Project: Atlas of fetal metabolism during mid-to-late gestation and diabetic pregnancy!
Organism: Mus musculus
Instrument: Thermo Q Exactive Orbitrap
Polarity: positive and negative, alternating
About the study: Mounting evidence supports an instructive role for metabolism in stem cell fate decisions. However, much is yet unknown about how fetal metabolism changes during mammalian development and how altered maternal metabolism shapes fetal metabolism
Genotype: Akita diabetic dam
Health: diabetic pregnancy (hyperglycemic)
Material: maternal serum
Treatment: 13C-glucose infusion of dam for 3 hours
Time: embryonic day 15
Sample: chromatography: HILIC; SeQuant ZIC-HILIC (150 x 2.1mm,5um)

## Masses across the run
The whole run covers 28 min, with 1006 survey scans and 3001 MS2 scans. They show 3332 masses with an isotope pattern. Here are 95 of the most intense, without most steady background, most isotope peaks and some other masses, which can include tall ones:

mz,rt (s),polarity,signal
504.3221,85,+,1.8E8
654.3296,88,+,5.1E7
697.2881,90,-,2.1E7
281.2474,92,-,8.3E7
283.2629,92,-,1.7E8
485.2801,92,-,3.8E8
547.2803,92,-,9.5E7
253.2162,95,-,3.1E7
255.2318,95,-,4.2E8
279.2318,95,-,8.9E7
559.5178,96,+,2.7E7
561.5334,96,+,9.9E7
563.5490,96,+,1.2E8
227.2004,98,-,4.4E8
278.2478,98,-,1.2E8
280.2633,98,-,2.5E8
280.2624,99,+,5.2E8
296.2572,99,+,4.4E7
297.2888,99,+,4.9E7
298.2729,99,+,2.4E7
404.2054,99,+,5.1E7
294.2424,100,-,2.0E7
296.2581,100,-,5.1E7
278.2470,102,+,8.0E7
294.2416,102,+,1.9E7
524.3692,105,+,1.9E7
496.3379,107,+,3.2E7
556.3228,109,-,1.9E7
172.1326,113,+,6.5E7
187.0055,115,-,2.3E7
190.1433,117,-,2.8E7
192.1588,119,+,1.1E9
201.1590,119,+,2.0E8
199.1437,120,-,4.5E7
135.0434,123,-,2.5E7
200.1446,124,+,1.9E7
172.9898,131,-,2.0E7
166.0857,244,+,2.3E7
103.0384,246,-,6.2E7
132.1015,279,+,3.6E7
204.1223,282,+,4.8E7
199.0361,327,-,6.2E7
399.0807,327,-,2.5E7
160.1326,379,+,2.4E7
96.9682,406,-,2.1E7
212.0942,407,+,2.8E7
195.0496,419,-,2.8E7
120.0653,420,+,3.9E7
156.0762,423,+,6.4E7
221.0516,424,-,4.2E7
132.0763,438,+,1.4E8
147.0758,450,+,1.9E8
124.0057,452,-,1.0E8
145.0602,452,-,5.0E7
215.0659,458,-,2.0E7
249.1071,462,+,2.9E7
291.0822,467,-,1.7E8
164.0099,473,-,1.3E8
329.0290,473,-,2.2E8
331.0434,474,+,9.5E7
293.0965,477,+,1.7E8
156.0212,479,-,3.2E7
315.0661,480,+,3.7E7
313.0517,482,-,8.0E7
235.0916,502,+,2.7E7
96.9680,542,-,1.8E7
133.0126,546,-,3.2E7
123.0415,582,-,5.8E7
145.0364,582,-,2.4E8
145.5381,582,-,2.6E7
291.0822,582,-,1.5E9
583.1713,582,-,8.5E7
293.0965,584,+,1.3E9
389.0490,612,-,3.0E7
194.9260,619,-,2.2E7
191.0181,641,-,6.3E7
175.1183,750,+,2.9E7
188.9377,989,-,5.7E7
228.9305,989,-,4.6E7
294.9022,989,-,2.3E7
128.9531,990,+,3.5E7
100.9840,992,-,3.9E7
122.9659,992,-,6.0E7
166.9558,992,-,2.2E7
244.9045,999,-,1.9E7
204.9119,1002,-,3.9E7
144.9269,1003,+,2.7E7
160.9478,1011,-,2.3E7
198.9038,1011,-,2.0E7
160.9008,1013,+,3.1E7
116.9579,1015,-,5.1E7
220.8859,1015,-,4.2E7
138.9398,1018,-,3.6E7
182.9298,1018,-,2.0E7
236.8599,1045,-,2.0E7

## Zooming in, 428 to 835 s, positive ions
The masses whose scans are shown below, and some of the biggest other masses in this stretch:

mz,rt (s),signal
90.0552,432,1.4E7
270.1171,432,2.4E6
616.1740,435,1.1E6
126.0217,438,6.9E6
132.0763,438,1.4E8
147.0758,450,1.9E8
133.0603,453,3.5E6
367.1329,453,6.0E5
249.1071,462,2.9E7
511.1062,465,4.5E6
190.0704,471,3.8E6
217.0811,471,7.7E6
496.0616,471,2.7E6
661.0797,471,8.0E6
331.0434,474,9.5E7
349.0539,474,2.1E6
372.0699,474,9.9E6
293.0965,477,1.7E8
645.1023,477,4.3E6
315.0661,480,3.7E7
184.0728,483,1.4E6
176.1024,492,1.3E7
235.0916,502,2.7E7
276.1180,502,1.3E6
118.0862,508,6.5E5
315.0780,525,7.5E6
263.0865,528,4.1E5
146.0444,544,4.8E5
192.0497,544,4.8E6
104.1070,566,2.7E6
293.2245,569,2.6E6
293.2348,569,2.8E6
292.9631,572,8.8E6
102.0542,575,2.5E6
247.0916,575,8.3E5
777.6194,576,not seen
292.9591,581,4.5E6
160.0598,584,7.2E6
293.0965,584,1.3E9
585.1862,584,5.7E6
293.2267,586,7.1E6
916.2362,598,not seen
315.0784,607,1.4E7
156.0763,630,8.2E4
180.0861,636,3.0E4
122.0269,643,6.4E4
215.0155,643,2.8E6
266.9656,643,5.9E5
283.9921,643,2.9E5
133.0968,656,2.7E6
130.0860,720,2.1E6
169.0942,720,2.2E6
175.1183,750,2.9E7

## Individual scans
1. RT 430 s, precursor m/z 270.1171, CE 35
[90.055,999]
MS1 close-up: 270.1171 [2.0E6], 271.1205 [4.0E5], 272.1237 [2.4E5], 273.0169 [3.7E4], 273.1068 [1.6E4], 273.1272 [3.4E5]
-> Ion formula C9H20NO8+; adduct and structure open. This ion alone may not settle the call. Confidence 0.96.
Peaks: 90.055: C3H8NO2+

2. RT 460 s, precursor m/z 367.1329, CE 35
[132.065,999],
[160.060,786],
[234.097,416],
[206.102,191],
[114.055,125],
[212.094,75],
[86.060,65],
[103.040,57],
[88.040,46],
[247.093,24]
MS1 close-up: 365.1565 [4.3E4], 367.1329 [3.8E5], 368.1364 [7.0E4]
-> Tentatively O=C(O)CN(CCN(CC(=O)O)CC(=O)OCC(O)CO)CC(=O)O (C13H22N2O10, [M+H]+). Confidence 0.53. Likely class: Carboxylic acids and derivatives.
Peaks: 234.097: C9H16NO6+; 206.102: C8H16NO5+; 160.060: C6H10NO4+; 132.065: C5H10NO3+; 114.055: C5H8NO2+; 103.040: C4H7O3+; 88.040: C3H6NO2+; 86.060: C4H8NO+
Possible structures for C13H22N2O10 [M+H]+ (probability): O=C(O)CN(CCN(CC(=O)O)CC(=O)OCC(O)CO)CC(=O)O, p=0.53; O=C(O)CN(CCOCOCCN(CC(=O)O)CC(=O)O)CC(=O)O (in silico), p=0.05; something else, p=0.42

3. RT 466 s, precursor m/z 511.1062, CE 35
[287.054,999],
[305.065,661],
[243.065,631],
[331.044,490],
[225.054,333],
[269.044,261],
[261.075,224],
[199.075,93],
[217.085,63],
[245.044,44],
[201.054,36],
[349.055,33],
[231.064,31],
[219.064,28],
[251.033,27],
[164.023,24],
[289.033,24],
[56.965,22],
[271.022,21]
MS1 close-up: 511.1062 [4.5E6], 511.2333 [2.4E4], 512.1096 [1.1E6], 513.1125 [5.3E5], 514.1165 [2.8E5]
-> Formula C22H22O14 ([M+H]+), rings plus double bonds: 12. No structure assigned.
Peaks: 331.044: C16H11O8+; 305.065: C15H13O7+; 287.054: C15H11O6+; 269.044: C15H9O5+; 261.075: C14H13O5+; 245.044: C13H9O5+; 243.065: C14H11O4+; 225.054: C14H9O3+; 217.085: C13H13O3+; 199.075: C13H11O2+

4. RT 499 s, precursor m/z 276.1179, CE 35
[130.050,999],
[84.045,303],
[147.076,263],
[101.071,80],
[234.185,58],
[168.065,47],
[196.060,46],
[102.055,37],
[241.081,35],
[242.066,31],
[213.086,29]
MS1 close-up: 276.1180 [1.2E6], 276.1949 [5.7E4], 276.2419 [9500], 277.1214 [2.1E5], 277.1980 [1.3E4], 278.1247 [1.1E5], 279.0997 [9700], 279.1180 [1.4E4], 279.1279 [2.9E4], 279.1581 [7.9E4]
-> Ion formula C10H18N3O6+; adduct and structure open. Confidence 1.00. Likely class: Carboxylic acids and derivatives.
Peaks: 196.060: C9H10NO4+; 168.065: C8H10NO3+; 147.076: C5H11N2O3+; 130.050: C5H8NO3+; 101.071: C4H9N2O+; 84.045: C4H6NO+

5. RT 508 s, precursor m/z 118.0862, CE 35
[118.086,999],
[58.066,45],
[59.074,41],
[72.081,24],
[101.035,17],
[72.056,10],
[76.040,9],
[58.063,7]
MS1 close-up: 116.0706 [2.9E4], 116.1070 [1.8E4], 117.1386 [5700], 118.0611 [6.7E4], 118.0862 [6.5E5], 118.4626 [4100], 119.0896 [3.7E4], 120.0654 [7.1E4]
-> Ion formula C5H12NO2+; adduct and structure open. Confidence 1.00. Likely class: Carboxylic acids and derivatives.
Peaks: 118.086: precursor; 76.040: C2H6NO2+ (C3H6 lost); 72.081: C4H10N+ (CH2O2 lost); 58.066: C3H8N+ (C2H4O2 lost)

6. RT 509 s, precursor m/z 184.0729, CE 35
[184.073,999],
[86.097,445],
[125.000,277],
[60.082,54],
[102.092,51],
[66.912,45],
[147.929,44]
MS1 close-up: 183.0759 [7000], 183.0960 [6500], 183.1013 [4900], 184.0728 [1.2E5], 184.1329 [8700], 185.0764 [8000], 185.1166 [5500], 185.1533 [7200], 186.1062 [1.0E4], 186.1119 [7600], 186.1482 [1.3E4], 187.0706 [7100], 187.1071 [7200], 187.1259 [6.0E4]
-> [M]+ of C5H15NO4P: Phosphocholine, C[N+](C)(C)CCOP(=O)([O-])O. Confidence 0.94.
Peaks: 184.073: precursor; 125.000: C2H6O4P+ (C3H9N lost); 86.097: C5H12N+ (H3PO4 lost); 60.082: C3H10N+ protonated trimethylamine
Possible structures for C5H14NO4P [M]+ (probability): Phosphocholine, C[N+](C)(C)CCOP(=O)([O-])O, p=0.94; something else, p=0.06

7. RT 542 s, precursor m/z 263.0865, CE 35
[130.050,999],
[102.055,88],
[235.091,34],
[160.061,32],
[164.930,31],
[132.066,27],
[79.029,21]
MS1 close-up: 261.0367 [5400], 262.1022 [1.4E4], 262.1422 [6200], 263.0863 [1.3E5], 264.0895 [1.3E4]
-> C9H15N2O7+; most likely C9H14N2O7 as [M+H]+. No structure assigned. Confidence 0.97. Likely class: Carboxylic acids and derivatives.
Peaks: 130.050: C5H8NO3+; 102.055: C4H8NO2+
Possible structures for C9H14N2O7 [M+H]+ (probability): O=CN(CCN(CC(=O)O)CC(=O)O)CC(=O)O (in silico), p=0.21; something else, p=0.79

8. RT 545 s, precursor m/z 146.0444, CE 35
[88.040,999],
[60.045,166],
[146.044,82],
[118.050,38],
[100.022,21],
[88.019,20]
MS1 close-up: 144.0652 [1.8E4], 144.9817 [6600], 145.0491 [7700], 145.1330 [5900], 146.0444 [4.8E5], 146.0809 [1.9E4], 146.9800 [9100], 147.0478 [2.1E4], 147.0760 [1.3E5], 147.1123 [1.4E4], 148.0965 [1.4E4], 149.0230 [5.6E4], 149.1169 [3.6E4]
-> Ion formula C5H8NO4+; adduct and structure open. Confidence 0.95.
Peaks: 146.044: precursor; 88.040: C3H6NO2+ (C2H2O2 lost); 60.045: C2H6NO+ (C3H2O3 lost)
Possible structures for C5H7NO4 [M+H]+ (probability): 2-(2,3-dioxopropylamino)acetic acid, O=CC(=O)CNCC(=O)O, p=0.14; 1,3,6-dioxazocane-4,8-dione, O=C1CNCC(=O)OCO1, p=0.05; something else, p=0.81

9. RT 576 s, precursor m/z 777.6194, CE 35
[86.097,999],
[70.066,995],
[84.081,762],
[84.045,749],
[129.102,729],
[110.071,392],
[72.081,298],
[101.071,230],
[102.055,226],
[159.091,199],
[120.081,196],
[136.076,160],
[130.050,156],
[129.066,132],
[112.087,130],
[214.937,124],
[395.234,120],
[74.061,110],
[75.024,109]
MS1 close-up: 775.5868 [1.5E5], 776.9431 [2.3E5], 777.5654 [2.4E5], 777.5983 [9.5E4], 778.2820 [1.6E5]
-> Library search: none. No formula scored well. Small ions: 159.091 C10H11N2+, 136.076 C8H10NO+, 130.050 C5H8NO3+, 129.102 C6H13N2O+, 129.066 C5H9N2O2+, 120.081 C8H10N+, 112.087 C5H10N3+, 102.055 C4H8NO2+, 101.071 C4H9N2O+, 86.097 C5H12N+, 84.081 C5H10N+, 84.045 C4H6NO+, 74.061 C3H8NO+, 72.081 C4H10N+, 70.066 C4H8N+. Commonly read as 159.091 (tryptophan immonium), 136.076 (tyrosine immonium), 120.081 (phenylalanine immonium), though other structures fit.

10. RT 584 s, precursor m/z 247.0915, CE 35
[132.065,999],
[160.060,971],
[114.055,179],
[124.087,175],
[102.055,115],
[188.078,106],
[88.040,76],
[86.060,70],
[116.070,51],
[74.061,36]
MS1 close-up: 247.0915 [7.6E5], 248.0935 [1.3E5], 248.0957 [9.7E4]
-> Ion formula C9H15N2O6+; adduct and structure open. Confidence 1.00. Likely class: Carboxylic acids and derivatives.
Peaks: 160.060: C6H10NO4+ (C3H5NO2 lost); 132.065: C5H10NO3+; 116.070: C5H10NO2+; 114.055: C5H8NO2+; 102.055: C4H8NO2+; 88.040: C3H6NO2+; 86.060: C4H8NO+
Possible structures (probability): O=C(O)CN(CO)CCN(CC(=O)O)CC(=O)O as [M+H-H2O]+, p=0.17; C=[N+](CCN(CC(=O)O)CC(=O)O)CC(=O)O as [M]+, p=0.06; something else, p=0.77

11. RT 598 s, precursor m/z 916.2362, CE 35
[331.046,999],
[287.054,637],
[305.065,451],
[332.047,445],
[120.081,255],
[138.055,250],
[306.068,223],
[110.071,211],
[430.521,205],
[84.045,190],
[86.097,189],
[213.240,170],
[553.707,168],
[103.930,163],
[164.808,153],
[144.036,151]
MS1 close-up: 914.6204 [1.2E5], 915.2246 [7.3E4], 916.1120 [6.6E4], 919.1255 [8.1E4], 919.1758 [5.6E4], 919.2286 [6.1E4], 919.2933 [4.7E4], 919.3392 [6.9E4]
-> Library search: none. No formula scored well. Small ions: 138.055 C7H8NO2+, 120.081 C8H10N+, 110.071 C5H8N3+, 86.097 C5H12N+, 84.045 C4H6NO+. Commonly read as 120.081 (phenylalanine immonium), 110.071 (histidine immonium), 86.097 (leucine or isoleucine immonium), though other structures fit.

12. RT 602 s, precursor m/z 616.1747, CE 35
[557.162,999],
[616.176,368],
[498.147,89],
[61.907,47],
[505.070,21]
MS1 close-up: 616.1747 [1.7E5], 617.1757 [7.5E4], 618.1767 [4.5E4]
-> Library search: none. Tentative formulas, best first: C28H30N3O13+ 0.09.

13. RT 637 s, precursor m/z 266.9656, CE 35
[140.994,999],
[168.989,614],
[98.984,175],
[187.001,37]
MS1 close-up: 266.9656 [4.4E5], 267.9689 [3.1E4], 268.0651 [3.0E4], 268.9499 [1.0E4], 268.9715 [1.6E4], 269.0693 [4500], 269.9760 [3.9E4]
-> [M+H]+ of C3H8O10P2, probably 2,3-Bisphosphoglyceric acid, O=C(O)C(COP(=O)(O)O)OP(=O)(O)O. Confidence 0.77.
Peaks: 168.989: C3H6O6P+ (H3PO4 lost); 140.994: C2H6O5P+; 98.984: H4O4P+
Possible structures for C3H8O10P2 [M+H]+ (probability): 2,3-Bisphosphoglyceric acid, O=C(O)C(COP(=O)(O)O)OP(=O)(O)O, p=0.77; 1,3-Bisphosphoglyceric acid, O=C(OP(=O)(O)O)C(O)COP(=O)(O)O, p=0.09; (1,2-dihydroxy-3-oxo-3-phosphonooxypropyl)phosphonic acid, O=C(OP(=O)(O)O)C(O)C(O)P(=O)(O)O, p=0.03; something else, p=0.11

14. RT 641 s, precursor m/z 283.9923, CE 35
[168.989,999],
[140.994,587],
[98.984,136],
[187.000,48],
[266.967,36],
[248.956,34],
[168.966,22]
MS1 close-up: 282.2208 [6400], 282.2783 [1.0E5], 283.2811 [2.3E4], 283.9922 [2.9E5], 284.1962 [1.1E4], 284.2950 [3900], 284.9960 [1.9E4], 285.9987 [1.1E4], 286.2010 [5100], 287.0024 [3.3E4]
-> Appears at about the same time as scan 13, and the two masses fit one molecule, C3H8O10P2, as [M+H]+ there and [M+NH4]+ here. So this ion is probably C3H12NO10P2+.

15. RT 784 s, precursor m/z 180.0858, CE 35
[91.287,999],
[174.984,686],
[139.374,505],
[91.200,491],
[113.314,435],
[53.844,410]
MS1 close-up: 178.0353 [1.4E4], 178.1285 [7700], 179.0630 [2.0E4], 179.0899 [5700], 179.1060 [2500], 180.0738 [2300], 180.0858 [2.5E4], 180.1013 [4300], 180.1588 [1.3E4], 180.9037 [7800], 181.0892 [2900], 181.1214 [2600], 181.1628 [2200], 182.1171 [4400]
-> Ion formula C6H14NO5+; adduct and structure open. A better scan would help confirm this. Much of the strong signal is not assigned to this ion.

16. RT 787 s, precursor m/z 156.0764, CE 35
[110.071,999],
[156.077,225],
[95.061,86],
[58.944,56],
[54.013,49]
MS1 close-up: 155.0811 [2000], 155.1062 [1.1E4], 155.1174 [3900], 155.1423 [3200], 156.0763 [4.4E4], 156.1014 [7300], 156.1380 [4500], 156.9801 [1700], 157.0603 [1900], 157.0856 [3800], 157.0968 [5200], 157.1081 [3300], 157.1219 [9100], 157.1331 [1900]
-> C6H10N3O2+; most likely C6H9N3O2 as [M+H]+. No structure assigned. Confidence 0.77.
Peaks: 156.077: precursor; 110.071: C5H8N3+ (CH2O2 lost); 95.061: C5H7N2+ (CH3NO2 lost)
Possible structures for C6H9N3O2 [M+H]+ (probability): histidine, NC(Cc1c[nH]cn1)C(=O)O, p=0.38; Cc1ncc(N)n1CC(=O)O (in silico), p=0.04; 3-(1-Pyrazolyl)-alanine, NC(Cn1cccn1)C(=O)O, p=0.04; something else, p=0.54

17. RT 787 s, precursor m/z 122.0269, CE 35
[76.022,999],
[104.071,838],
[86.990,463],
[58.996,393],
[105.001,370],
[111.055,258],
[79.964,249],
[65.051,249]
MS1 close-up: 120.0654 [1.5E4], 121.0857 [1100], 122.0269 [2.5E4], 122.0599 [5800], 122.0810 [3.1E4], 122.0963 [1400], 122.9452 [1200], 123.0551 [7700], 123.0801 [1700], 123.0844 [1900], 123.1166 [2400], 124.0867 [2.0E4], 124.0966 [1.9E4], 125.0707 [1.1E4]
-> Tentatively Cysteine, NC(CS)C(=O)O or a related isomer (C3H7NO2S, [M+H]+). Confidence 0.58. Likely class: Carboxylic acids and derivatives. The spectrum may be mixed.
Peaks: 105.001: C3H5O2S+ (NH3 lost); 86.990: C3H3OS+ (H2O + NH3 lost); 76.022: C2H6NS+ (CH2O2 lost); 58.996: C2H3S+ (CH5NO2 lost)
Possible structures for C3H7NO2S [M+H]+ (probability): Cysteine, NC(CS)C(=O)O, p=0.38; something else, p=0.62

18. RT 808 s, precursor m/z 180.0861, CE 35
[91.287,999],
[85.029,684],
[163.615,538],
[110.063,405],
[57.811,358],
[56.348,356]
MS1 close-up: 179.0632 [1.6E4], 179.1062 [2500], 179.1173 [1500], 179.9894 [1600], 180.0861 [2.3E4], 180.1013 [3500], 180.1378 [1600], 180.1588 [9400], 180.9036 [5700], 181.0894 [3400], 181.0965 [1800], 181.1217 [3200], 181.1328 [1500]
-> Ion formula C6H14NO5+; adduct and structure open. A better scan would help confirm this. Much of the strong signal is not assigned to this ion.

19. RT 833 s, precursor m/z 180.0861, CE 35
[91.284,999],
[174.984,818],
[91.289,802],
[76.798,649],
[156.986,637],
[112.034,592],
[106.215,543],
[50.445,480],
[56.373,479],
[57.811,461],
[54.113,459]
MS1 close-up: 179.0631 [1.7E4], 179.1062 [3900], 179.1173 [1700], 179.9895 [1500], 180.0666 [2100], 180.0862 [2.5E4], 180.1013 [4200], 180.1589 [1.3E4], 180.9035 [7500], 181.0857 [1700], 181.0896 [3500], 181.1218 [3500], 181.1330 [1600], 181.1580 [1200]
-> Tentative composition C6H14NO5+. Much of the strong signal is not assigned to this ion.

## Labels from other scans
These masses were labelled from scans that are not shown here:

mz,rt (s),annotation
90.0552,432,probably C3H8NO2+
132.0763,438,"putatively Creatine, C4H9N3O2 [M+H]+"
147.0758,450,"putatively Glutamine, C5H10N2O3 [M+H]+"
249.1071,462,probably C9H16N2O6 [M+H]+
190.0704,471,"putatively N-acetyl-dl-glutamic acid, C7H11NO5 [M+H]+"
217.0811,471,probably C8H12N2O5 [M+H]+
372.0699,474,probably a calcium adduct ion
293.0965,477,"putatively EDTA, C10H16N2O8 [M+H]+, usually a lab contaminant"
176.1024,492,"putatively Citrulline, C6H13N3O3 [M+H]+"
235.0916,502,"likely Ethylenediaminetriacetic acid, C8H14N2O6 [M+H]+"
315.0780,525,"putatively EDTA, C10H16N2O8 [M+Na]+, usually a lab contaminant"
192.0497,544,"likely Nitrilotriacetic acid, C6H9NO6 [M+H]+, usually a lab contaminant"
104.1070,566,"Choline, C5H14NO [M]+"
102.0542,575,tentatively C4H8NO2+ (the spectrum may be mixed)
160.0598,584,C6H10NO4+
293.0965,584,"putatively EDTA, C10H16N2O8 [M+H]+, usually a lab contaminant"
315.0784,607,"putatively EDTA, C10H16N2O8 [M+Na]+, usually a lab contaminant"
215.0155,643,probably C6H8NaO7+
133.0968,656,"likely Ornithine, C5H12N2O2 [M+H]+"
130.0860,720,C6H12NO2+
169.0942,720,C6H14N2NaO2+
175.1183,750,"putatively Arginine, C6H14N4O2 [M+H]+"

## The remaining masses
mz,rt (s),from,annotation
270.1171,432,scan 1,probably C9H20NO8+
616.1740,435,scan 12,unassigned
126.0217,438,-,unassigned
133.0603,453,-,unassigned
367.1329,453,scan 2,"tentatively O=C(O)CN(CCN(CC(=O)O)CC(=O)OCC(O)CO)CC(=O)O, C13H22N2O10 [M+H]+"
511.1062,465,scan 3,probably C22H22O14 [M+H]+
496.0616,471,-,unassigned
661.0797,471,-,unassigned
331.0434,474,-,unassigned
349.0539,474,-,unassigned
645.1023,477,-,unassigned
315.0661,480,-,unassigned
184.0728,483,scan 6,"Phosphocholine, C5H15NO4P [M]+"
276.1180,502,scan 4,C10H18N3O6+
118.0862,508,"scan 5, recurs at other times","C5H12NO2+ (perhaps background, or a peak's tail)"
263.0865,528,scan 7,probably C9H14N2O7 [M+H]+
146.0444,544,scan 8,C5H8NO4+
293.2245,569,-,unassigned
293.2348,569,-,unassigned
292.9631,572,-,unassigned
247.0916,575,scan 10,C9H15N2O6+
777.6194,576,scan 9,unassigned
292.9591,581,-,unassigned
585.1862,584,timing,"probably [2M+H]+ of the molecule that gives 293.0965 (putatively EDTA), usually a lab contaminant"
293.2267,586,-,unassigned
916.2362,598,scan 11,unassigned
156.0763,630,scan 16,probably C6H9N3O2 [M+H]+
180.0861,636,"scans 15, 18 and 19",probably C6H14NO5+ (the spectrum may be mixed)
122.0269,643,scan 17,"tentatively Cysteine or an isomer, C3H7NO2S [M+H]+ (the spectrum may be mixed)"
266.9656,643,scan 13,"likely 2,3-Bisphosphoglyceric acid, C3H8O10P2 [M+H]+"
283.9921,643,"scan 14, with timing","probably [M+NH4]+ of the molecule that gives 266.9656 (likely 2,3-Bisphosphoglyceric acid)"

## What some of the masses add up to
- At 584 s, 2 masses probably come from one molecule, putatively EDTA (C10H16N2O8), usually a lab contaminant: 293.0965 [M+H]+ and 585.1862 [2M+H]+.
- At 643 s, 2 masses probably come from one molecule, likely 2,3-Bisphosphoglyceric acid (C3H8O10P2): 266.9656 [M+H]+ and 283.9921 [M+NH4]+.